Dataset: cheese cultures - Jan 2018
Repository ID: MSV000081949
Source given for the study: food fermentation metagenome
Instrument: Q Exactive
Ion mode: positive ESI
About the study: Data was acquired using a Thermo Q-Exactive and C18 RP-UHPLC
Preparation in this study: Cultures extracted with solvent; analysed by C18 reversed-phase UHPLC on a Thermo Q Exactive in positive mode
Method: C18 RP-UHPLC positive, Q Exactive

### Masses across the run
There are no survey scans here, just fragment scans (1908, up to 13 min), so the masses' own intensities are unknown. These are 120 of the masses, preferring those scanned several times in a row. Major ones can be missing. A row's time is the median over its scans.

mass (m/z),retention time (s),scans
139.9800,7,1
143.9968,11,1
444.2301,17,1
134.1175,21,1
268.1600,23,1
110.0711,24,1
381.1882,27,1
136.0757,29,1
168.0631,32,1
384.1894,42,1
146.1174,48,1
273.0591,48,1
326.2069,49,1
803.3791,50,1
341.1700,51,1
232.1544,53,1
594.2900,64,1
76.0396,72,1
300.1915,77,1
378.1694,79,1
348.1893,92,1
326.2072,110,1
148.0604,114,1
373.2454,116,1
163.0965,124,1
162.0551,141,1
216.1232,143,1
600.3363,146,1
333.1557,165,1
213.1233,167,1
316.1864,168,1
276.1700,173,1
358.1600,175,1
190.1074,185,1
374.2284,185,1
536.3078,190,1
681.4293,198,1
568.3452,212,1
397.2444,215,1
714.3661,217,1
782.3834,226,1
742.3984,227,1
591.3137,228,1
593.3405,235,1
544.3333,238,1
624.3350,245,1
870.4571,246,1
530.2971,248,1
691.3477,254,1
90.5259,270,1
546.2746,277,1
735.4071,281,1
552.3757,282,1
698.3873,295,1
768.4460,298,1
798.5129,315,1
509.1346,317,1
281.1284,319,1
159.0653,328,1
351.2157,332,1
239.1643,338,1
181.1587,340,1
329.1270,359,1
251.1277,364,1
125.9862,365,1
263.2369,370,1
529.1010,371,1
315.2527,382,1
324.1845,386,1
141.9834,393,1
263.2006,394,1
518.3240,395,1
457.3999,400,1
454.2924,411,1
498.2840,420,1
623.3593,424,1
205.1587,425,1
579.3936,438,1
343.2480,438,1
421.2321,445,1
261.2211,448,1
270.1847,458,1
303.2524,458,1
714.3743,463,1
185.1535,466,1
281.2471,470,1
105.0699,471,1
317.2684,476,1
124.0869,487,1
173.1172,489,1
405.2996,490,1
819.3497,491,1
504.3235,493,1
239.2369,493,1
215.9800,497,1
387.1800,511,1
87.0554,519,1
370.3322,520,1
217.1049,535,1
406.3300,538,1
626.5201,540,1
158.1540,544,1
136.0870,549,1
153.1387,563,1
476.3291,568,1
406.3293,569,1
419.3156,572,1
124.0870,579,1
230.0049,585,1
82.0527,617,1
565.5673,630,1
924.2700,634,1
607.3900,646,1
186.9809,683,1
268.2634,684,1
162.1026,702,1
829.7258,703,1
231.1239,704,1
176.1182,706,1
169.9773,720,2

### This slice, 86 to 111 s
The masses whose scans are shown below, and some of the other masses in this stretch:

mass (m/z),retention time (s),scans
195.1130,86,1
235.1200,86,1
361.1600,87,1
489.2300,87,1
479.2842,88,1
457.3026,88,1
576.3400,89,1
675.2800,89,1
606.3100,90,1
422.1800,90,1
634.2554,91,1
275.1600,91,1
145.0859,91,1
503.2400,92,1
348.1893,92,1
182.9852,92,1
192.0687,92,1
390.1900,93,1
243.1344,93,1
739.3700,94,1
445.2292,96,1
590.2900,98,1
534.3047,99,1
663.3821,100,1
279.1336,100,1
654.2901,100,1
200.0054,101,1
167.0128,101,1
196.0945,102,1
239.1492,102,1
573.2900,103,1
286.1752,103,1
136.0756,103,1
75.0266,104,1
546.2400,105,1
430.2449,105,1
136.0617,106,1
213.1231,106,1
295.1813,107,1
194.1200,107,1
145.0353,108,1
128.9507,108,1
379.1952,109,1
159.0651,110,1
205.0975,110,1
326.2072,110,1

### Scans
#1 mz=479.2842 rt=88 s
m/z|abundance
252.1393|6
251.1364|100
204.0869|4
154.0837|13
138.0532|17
Composition C22H40N4NaO6+; not identified further. Confidence 0.97.
Peak formulas, by exact mass:
  251.1364: C11H20N2NaO3+
  204.0869: C8H14NO5+
  154.0837: C6H13NNaO2+
  138.0532: C5H9NNaO2+

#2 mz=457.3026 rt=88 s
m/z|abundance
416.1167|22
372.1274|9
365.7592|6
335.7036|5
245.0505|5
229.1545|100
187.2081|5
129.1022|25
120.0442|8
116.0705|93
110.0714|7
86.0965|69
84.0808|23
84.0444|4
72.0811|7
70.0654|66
Composition C22H41N4O6+; not identified further. Confidence 0.99.
Peak formulas, by exact mass:
  229.1545: C11H21N2O3+
  129.1022: C6H13N2O+
  120.0442: C7H6NO+
  116.0705: C5H10NO2+
  110.0714: C5H8N3+
  86.0965: C5H12N+
  84.0808: C5H10N+
  84.0444: C4H6NO+
  72.0811: C4H10N+
  70.0654: C4H8N+

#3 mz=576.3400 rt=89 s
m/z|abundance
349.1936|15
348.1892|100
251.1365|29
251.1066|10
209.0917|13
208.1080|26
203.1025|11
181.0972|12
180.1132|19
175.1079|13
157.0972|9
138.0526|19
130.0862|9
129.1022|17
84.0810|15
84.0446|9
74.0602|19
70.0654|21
Low-mass fragments fit 157.0972 C7H13N2O2+, 130.0862 C6H12NO2+, 129.1022 C6H13N2O+, 84.0810 C5H10N+, 84.0446 C4H6NO+, 74.0602 C3H8NO+, 70.0654 C4H8N+. No confident formula. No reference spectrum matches.

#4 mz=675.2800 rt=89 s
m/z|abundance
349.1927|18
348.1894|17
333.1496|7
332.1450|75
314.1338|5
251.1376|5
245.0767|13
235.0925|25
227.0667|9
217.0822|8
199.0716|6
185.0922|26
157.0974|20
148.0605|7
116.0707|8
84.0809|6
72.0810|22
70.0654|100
Composition C27H43N6O14+; not identified further. Confidence 0.92.
Peak formulas, by exact mass:
  332.1450: C13H22N3O7+
  314.1338: C13H20N3O6+
  245.0767: C9H13N2O6+
  235.0925: C8H15N2O6+
  217.0822: C8H13N2O5+
  199.0716: C8H11N2O4+
  185.0922: C8H13N2O3+
  157.0974: C7H13N2O2+
  148.0605: C5H10NO4+
  116.0707: C5H10NO2+
  84.0809: C5H10N+
  72.0810: C4H10N+
  70.0654: C4H8N+

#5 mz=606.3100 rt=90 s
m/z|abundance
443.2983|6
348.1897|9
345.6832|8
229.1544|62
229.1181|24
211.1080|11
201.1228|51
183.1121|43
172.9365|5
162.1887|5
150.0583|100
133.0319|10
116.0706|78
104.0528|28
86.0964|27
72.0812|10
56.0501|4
Low-mass fragments fit 116.0706 C5H10NO2+, 86.0964 C5H12N+, 72.0812 C4H10N+. No confident formula. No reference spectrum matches.

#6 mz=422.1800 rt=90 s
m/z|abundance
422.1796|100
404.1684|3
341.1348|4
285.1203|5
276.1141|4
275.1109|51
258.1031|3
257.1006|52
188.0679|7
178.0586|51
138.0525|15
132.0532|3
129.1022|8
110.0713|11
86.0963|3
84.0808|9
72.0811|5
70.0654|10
Tentatively NC(Cc1cnc[nH]1)C(=O)N1CCCC1C(=O)NC(Cc1ccccc1)C(=O)O or a related isomer (C20H25N5O4, [M+Na]+). This ion alone may not settle the call. Confidence 0.64.
Peak formulas, by exact mass:
  422.1796: C20H25N5NaO4+ (precursor)
  404.1684: C20H23N5NaO3+
  285.1203: C14H18N2NaO3+
  275.1109: C11H16N4NaO3+
  257.1006: C11H14N4NaO2+
  188.0679: C9H11NNaO2+
  178.0586: C6H9N3NaO2+
  138.0525: C5H9NNaO2+
  132.0532: C5H7N3Na+
  129.1022: C6H13N2O+
  110.0713: C5H8N3+
  86.0963: C5H12N+
  84.0808: C5H10N+
  72.0811: C4H10N+
  70.0654: C4H8N+

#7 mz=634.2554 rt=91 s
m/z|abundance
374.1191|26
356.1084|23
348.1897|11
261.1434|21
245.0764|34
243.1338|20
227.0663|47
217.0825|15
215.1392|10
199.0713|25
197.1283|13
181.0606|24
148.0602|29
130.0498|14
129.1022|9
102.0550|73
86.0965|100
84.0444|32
Ion C25H40N5O14+, likely [M+H]+ of C25H39N5O14; structure open. Confidence 0.93.
Candidates for C25H39N5O14 [M+H]+, with the chance of each:
  CC(C)CC(NC(=O)C(CCC(=O)O)NC(=O)C(CC(=O)O)NC(=O)C(N)CCC(=O)O)C(=O)NC(CCC(=O)O)C(=O)O (in silico): 0.12
  CC(C)CC(NC(=O)C(CCC(=O)O)NC(=O)C(CCC(=O)O)NC(=O)C(CCC(=O)O)NC(=O)C(N)CC(=O)O)C(=O)O: 0.04
  something else: 0.84
Peak formulas, by exact mass:
  374.1191: C14H20N3O9+
  356.1084: C14H18N3O8+
  245.0764: C9H13N2O6+
  243.1338: C11H19N2O4+
  227.0663: C9H11N2O5+
  217.0825: C8H13N2O5+
  215.1392: C10H19N2O3+
  199.0713: C8H11N2O4+
  197.1283: C10H17N2O2+
  181.0606: C8H9N2O3+
  148.0602: C5H10NO4+
  130.0498: C5H8NO3+
  129.1022: C6H13N2O+
  102.0550: C4H8NO2+
  86.0965: C5H12N+
  84.0444: C4H6NO+

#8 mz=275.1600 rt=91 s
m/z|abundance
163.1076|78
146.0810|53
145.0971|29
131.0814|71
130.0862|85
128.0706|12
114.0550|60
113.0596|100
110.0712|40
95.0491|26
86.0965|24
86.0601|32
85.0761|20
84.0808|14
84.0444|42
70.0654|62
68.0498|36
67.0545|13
Ion C12H23N2O5+, likely [M+H]+ of C12H22N2O5; structure open. Confidence 0.96.
Candidates for C12H22N2O5 [M+H]+, with the chance of each:
  COC(=O)C(N)CCCN(O)C(=O)C=C(C)CCO (in silico): 0.19
  something else: 0.81
Peak formulas, by exact mass:
  163.1076: C6H15N2O3+
  146.0810: C6H12NO3+
  145.0971: C6H13N2O2+
  131.0814: C5H11N2O2+
  130.0862: C6H12NO2+
  128.0706: C6H10NO2+
  114.0550: C5H8NO2+
  113.0596: C6H9O2+
  95.0491: C6H7O+
  86.0965: C5H12N+
  86.0601: C4H8NO+
  85.0761: C4H9N2+
  84.0808: C5H10N+
  84.0444: C4H6NO+
  70.0654: C4H8N+
  68.0498: C4H6N+
  67.0545: C5H7+

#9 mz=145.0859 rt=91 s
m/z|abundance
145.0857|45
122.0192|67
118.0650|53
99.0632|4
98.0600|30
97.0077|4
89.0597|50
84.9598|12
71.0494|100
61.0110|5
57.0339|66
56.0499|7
Composition C7H13O3+; not identified further. Confidence 0.94.
Candidates for C7H14O4 [M+H-H2O]+, with the chance of each:
  1-butyrylglycerol, CCCC(=O)OCC(O)CO: 0.46
  3,3-dihydroxypropyl butanoate, CCCC(=O)OCCC(O)O: 0.04
  2,3-dihydroxypropyl 2-methylpropanoate, CC(C)C(=O)OCC(O)CO: 0.03
  something else: 0.47
Peak formulas, by exact mass:
  145.0857: C7H13O3+ (precursor)
  89.0597: C4H9O2+
  71.0494: C4H7O+
  57.0339: C3H5O+

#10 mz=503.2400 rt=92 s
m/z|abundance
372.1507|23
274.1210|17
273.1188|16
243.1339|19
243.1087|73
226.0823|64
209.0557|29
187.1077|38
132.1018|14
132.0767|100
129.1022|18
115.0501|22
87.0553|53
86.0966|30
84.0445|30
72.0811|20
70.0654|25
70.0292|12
Low-mass fragments fit 132.1018 C6H14NO2+, 129.1022 C6H13N2O+, 115.0501 C4H7N2O2+, 87.0553 C3H7N2O+, 86.0966 C5H12N+, 84.0445 C4H6NO+, 72.0811 C4H10N+, 70.0654 C4H8N+, 70.0292 C3H4NO+. Tentative formulas, best first: C27H31N6O4+ 0.08. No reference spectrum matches.

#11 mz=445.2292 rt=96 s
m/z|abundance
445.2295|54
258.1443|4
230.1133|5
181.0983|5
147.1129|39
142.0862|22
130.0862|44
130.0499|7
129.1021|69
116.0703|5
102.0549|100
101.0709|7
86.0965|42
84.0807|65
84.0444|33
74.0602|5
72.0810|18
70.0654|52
Low-mass fragments fit 147.1129 C6H15N2O2+, 142.0862 C7H12NO2+, 130.0862 C6H12NO2+, 130.0499 C5H8NO3+, 129.1021 C6H13N2O+, 102.0549 C4H8NO2+, 101.0709 C4H9N2O+, 86.0965 C5H12N+, 84.0807 C5H10N+, 84.0444 C4H6NO+, 74.0602 C3H8NO+, 72.0810 C4H10N+, 70.0654 C4H8N+. Tentative formulas, best first: C19H33N4O8+ 0.42. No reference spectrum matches.

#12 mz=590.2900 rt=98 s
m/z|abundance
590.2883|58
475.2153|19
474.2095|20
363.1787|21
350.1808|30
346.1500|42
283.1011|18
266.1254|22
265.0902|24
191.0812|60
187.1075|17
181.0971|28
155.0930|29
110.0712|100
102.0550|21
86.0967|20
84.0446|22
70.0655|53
Low-mass fragments fit 155.0930 C6H11N4O+, 110.0712 C5H8N3+, 102.0550 C4H8NO2+, 86.0967 C5H12N+, 84.0446 C4H6NO+, 70.0655 C4H8N+. No confident formula. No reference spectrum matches.

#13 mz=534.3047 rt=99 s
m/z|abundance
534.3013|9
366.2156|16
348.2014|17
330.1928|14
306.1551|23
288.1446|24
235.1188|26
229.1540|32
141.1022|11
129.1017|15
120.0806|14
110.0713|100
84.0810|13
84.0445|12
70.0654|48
Low-mass fragments fit 141.1022 C7H13N2O+, 120.0806 C8H10N+, 110.0713 C5H8N3+, 84.0810 C5H10N+, 84.0445 C4H6NO+, 70.0654 C4H8N+. No confident formula. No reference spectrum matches.

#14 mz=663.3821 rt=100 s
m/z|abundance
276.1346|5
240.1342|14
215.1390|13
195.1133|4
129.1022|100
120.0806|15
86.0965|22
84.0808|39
Low-mass fragments fit 129.1022 C6H13N2O+, 120.0806 C8H10N+, 86.0965 C5H12N+, 84.0808 C5H10N+. No confident formula. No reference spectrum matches.

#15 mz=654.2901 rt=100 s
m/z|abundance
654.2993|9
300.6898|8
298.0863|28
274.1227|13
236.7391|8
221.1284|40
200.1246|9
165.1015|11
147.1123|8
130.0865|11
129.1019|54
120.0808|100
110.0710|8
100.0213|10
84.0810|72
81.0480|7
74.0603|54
Low-mass fragments fit 147.1123 C6H15N2O2+, 130.0865 C6H12NO2+, 129.1019 C6H13N2O+, 120.0808 C8H10N+, 110.0710 C5H8N3+, 84.0810 C5H10N+, 74.0603 C3H8NO+. No confident formula. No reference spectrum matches.

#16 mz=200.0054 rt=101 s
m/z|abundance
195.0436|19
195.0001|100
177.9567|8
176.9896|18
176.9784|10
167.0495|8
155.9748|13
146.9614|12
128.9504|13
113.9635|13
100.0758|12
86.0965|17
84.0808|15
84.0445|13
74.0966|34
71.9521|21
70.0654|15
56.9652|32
Likely calcium adduct ion: CaC6H10NO2S+. Confidence 0.52.

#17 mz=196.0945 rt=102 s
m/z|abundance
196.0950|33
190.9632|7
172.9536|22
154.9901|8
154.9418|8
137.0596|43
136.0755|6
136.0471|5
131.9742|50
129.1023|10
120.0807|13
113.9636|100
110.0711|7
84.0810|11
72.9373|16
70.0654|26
Composition C8H15NNaO3+; not identified further. This ion alone may not settle the call. Some main peaks are unassigned, so the spectrum may be mixed.

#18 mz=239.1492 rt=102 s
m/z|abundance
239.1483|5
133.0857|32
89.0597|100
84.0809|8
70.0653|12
Low-mass fragments fit 133.0857 C6H13O3+, 89.0597 C4H9O2+, 84.0809 C5H10N+, 70.0653 C4H8N+. No confident formula. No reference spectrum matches.

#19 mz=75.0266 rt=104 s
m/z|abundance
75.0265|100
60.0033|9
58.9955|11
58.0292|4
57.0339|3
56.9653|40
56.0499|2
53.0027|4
Ion formula probably C3H7S+. The call may need more than this one scan.

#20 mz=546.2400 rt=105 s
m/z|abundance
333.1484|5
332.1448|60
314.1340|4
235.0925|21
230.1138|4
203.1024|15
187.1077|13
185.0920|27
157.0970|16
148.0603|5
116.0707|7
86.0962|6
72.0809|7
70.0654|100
Ion formula probably C22H36N5O11+. The call may need more than this one scan. Confidence 0.57.
Candidates for C22H35N5O11 [M+H]+, with the chance of each:
  CC(C)C(NC(=O)C(N)CC(=O)O)C(=O)N1CCCC1C(=O)NC(CO)C(=O)NC(CCC(=O)O)C(=O)O (in silico): 0.12
  something else: 0.88
Peak formulas, by exact mass:
  332.1448: C13H22N3O7+
  314.1340: C13H20N3O6+
  235.0925: C8H15N2O6+
  230.1138: C9H16N3O4+
  203.1024: C8H15N2O4+
  187.1077: C8H15N2O3+
  185.0920: C8H13N2O3+
  157.0970: C7H13N2O2+
  148.0603: C5H10NO4+
  116.0707: C5H10NO2+
  86.0962: C5H12N+
  72.0809: C4H10N+
  70.0654: C4H8N+

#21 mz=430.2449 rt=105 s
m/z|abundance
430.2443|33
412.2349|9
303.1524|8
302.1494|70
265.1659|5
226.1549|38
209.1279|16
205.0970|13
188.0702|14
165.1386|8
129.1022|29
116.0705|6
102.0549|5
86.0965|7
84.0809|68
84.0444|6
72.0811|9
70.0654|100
[M+H]+ of C22H31N5O4; probably NCCCCC(N)C(=O)N1CCCC1C(=O)NC(Cc1c[nH]c2ccccc12)C(=O)O or a near isomer. Confidence 0.75.
Peak formulas, by exact mass:
  430.2443: C22H32N5O4+ (precursor)
  412.2349: C22H30N5O3+
  302.1494: C16H20N3O3+
  265.1659: C13H21N4O2+
  226.1549: C11H20N3O2+
  209.1279: C11H17N2O2+
  205.0970: C11H13N2O2+
  188.0702: C11H10NO2+
  165.1386: C10H17N2+
  129.1022: C6H13N2O+
  116.0705: C5H10NO2+
  102.0549: C4H8NO2+
  86.0965: C5H12N+
  84.0809: C5H10N+
  84.0444: C4H6NO+
  72.0811: C4H10N+
  70.0654: C4H8N+

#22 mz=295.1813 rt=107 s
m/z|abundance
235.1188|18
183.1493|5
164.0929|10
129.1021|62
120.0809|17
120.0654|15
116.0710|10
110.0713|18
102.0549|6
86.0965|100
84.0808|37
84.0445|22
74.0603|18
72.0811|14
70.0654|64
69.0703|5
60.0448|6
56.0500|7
Low-mass fragments fit 129.1021 C6H13N2O+, 120.0809 C8H10N+, 120.0654 C4H10NO3+, 116.0710 C5H10NO2+, 102.0549 C4H8NO2+, 86.0965 C5H12N+, 84.0808 C5H10N+, 84.0445 C4H6NO+, 74.0603 C3H8NO+, 72.0811 C4H10N+, 70.0654 C4H8N+, 69.0703 C5H9+, 60.0448 C2H6NO+, 56.0500 C3H6N+. Tentative formulas, best first: C19H23N2O+ 0.15. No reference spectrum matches.

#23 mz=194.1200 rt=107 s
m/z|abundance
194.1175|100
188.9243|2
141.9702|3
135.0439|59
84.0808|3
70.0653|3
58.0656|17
Ion C11H16NO2+, likely [M+H]+ of C11H15NO2; structure open. Confidence 0.88.
Candidates for C11H15NO2 [M+H]+, with the chance of each:
  Butyl 4-aminobenzoate, CCCCOC(=O)c1ccc(N)cc1: 0.15
  pentyl pyridine-4-carboxylate, CCCCCOC(=O)c1ccncc1: 0.07
  something else: 0.78
Peak formulas, by exact mass:
  194.1175: C11H16NO2+ (precursor)
  135.0439: C8H7O2+
  84.0808: C5H10N+
  70.0653: C4H8N+
  58.0656: C3H8N+

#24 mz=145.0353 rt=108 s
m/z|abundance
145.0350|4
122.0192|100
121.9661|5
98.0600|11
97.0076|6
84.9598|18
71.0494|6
Low-mass fragments fit 71.0494 C4H7O+. No confident formula. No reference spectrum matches.

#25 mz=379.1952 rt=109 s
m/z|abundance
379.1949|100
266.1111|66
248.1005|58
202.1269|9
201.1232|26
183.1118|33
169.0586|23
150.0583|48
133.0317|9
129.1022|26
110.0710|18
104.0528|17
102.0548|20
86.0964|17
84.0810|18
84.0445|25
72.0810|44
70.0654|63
Ion formula probably C16H28N4NaO5+. Confidence 0.58.
Candidates for C16H28N4O5 [M+Na]+, with the chance of each:
  Leu-Pro-Gln, CC(C)CC(N)C(=O)N1CCCC1C(=O)NC(CCC(N)=O)C(=O)O: 0.09
  Ile-Pro-Gln, CCC(C)C(N)C(=O)N1CCCC1C(=O)NC(CCC(N)=O)C(=O)O: 0.07
  CCC(C)C(N)C(=O)N1CCCC1C(=O)NC(CCC(=O)O)C(N)=O (in silico): 0.05
  something else: 0.79
Peak formulas, by exact mass:
  379.1949: C16H28N4NaO5+ (precursor)
  266.1111: C10H17N3NaO4+
  248.1005: C10H15N3NaO3+
  201.1232: C9H17N2O3+
  169.0586: C5H10N2NaO3+
  129.1022: C6H13N2O+
  110.0710: C5H8N3+
  102.0548: C4H8NO2+
  86.0964: C5H12N+
  84.0810: C5H10N+
  84.0445: C4H6NO+
  72.0810: C4H10N+
  70.0654: C4H8N+

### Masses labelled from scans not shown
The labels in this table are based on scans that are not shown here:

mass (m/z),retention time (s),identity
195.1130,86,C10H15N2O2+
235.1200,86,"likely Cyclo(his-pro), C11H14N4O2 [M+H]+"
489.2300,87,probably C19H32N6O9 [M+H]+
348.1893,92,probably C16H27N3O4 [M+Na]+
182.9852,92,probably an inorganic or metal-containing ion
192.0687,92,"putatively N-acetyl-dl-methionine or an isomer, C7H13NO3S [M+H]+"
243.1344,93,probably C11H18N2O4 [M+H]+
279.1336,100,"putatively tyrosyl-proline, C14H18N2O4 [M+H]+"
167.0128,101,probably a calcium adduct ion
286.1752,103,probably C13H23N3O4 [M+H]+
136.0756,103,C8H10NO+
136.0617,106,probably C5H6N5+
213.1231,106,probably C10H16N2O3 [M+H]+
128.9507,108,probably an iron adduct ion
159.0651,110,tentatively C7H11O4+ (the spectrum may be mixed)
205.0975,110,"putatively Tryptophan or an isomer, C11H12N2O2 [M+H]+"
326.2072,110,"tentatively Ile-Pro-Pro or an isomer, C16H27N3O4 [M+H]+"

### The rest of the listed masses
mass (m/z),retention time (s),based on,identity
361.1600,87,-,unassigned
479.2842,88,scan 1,C22H40N4NaO6+
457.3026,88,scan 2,C22H41N4O6+
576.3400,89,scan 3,unassigned
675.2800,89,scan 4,C27H43N6O14+
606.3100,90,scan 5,unassigned
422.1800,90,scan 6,"tentatively NC(Cc1cnc[nH]1)C(=O)N1CCCC1C(=O)NC(Cc1ccccc1)C(=O)O or an isomer, C20H25N5O4 [M+Na]+"
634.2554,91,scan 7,probably C25H39N5O14 [M+H]+
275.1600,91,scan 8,probably C12H22N2O5 [M+H]+
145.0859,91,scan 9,C7H13O3+
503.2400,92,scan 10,unassigned
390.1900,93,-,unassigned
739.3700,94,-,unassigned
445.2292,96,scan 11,unassigned
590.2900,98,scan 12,unassigned
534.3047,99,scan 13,unassigned
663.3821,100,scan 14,unassigned
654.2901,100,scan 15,unassigned
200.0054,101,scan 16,probably a calcium adduct ion
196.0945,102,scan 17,probably C8H15NNaO3+ (the spectrum may be mixed)
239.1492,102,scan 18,unassigned
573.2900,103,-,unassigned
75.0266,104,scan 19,tentatively C3H7S+
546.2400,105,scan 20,tentatively C22H36N5O11+
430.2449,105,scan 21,"likely NCCCCC(N)C(=O)N1CCCC1C(=O)NC(Cc1c[nH]c2ccccc12)C(=O)O or an isomer, C22H31N5O4 [M+H]+"
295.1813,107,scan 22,unassigned
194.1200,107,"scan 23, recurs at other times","probably C11H15NO2 [M+H]+ (perhaps background, or a peak's tail)"
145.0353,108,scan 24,unassigned
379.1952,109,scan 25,tentatively C16H28N4NaO5+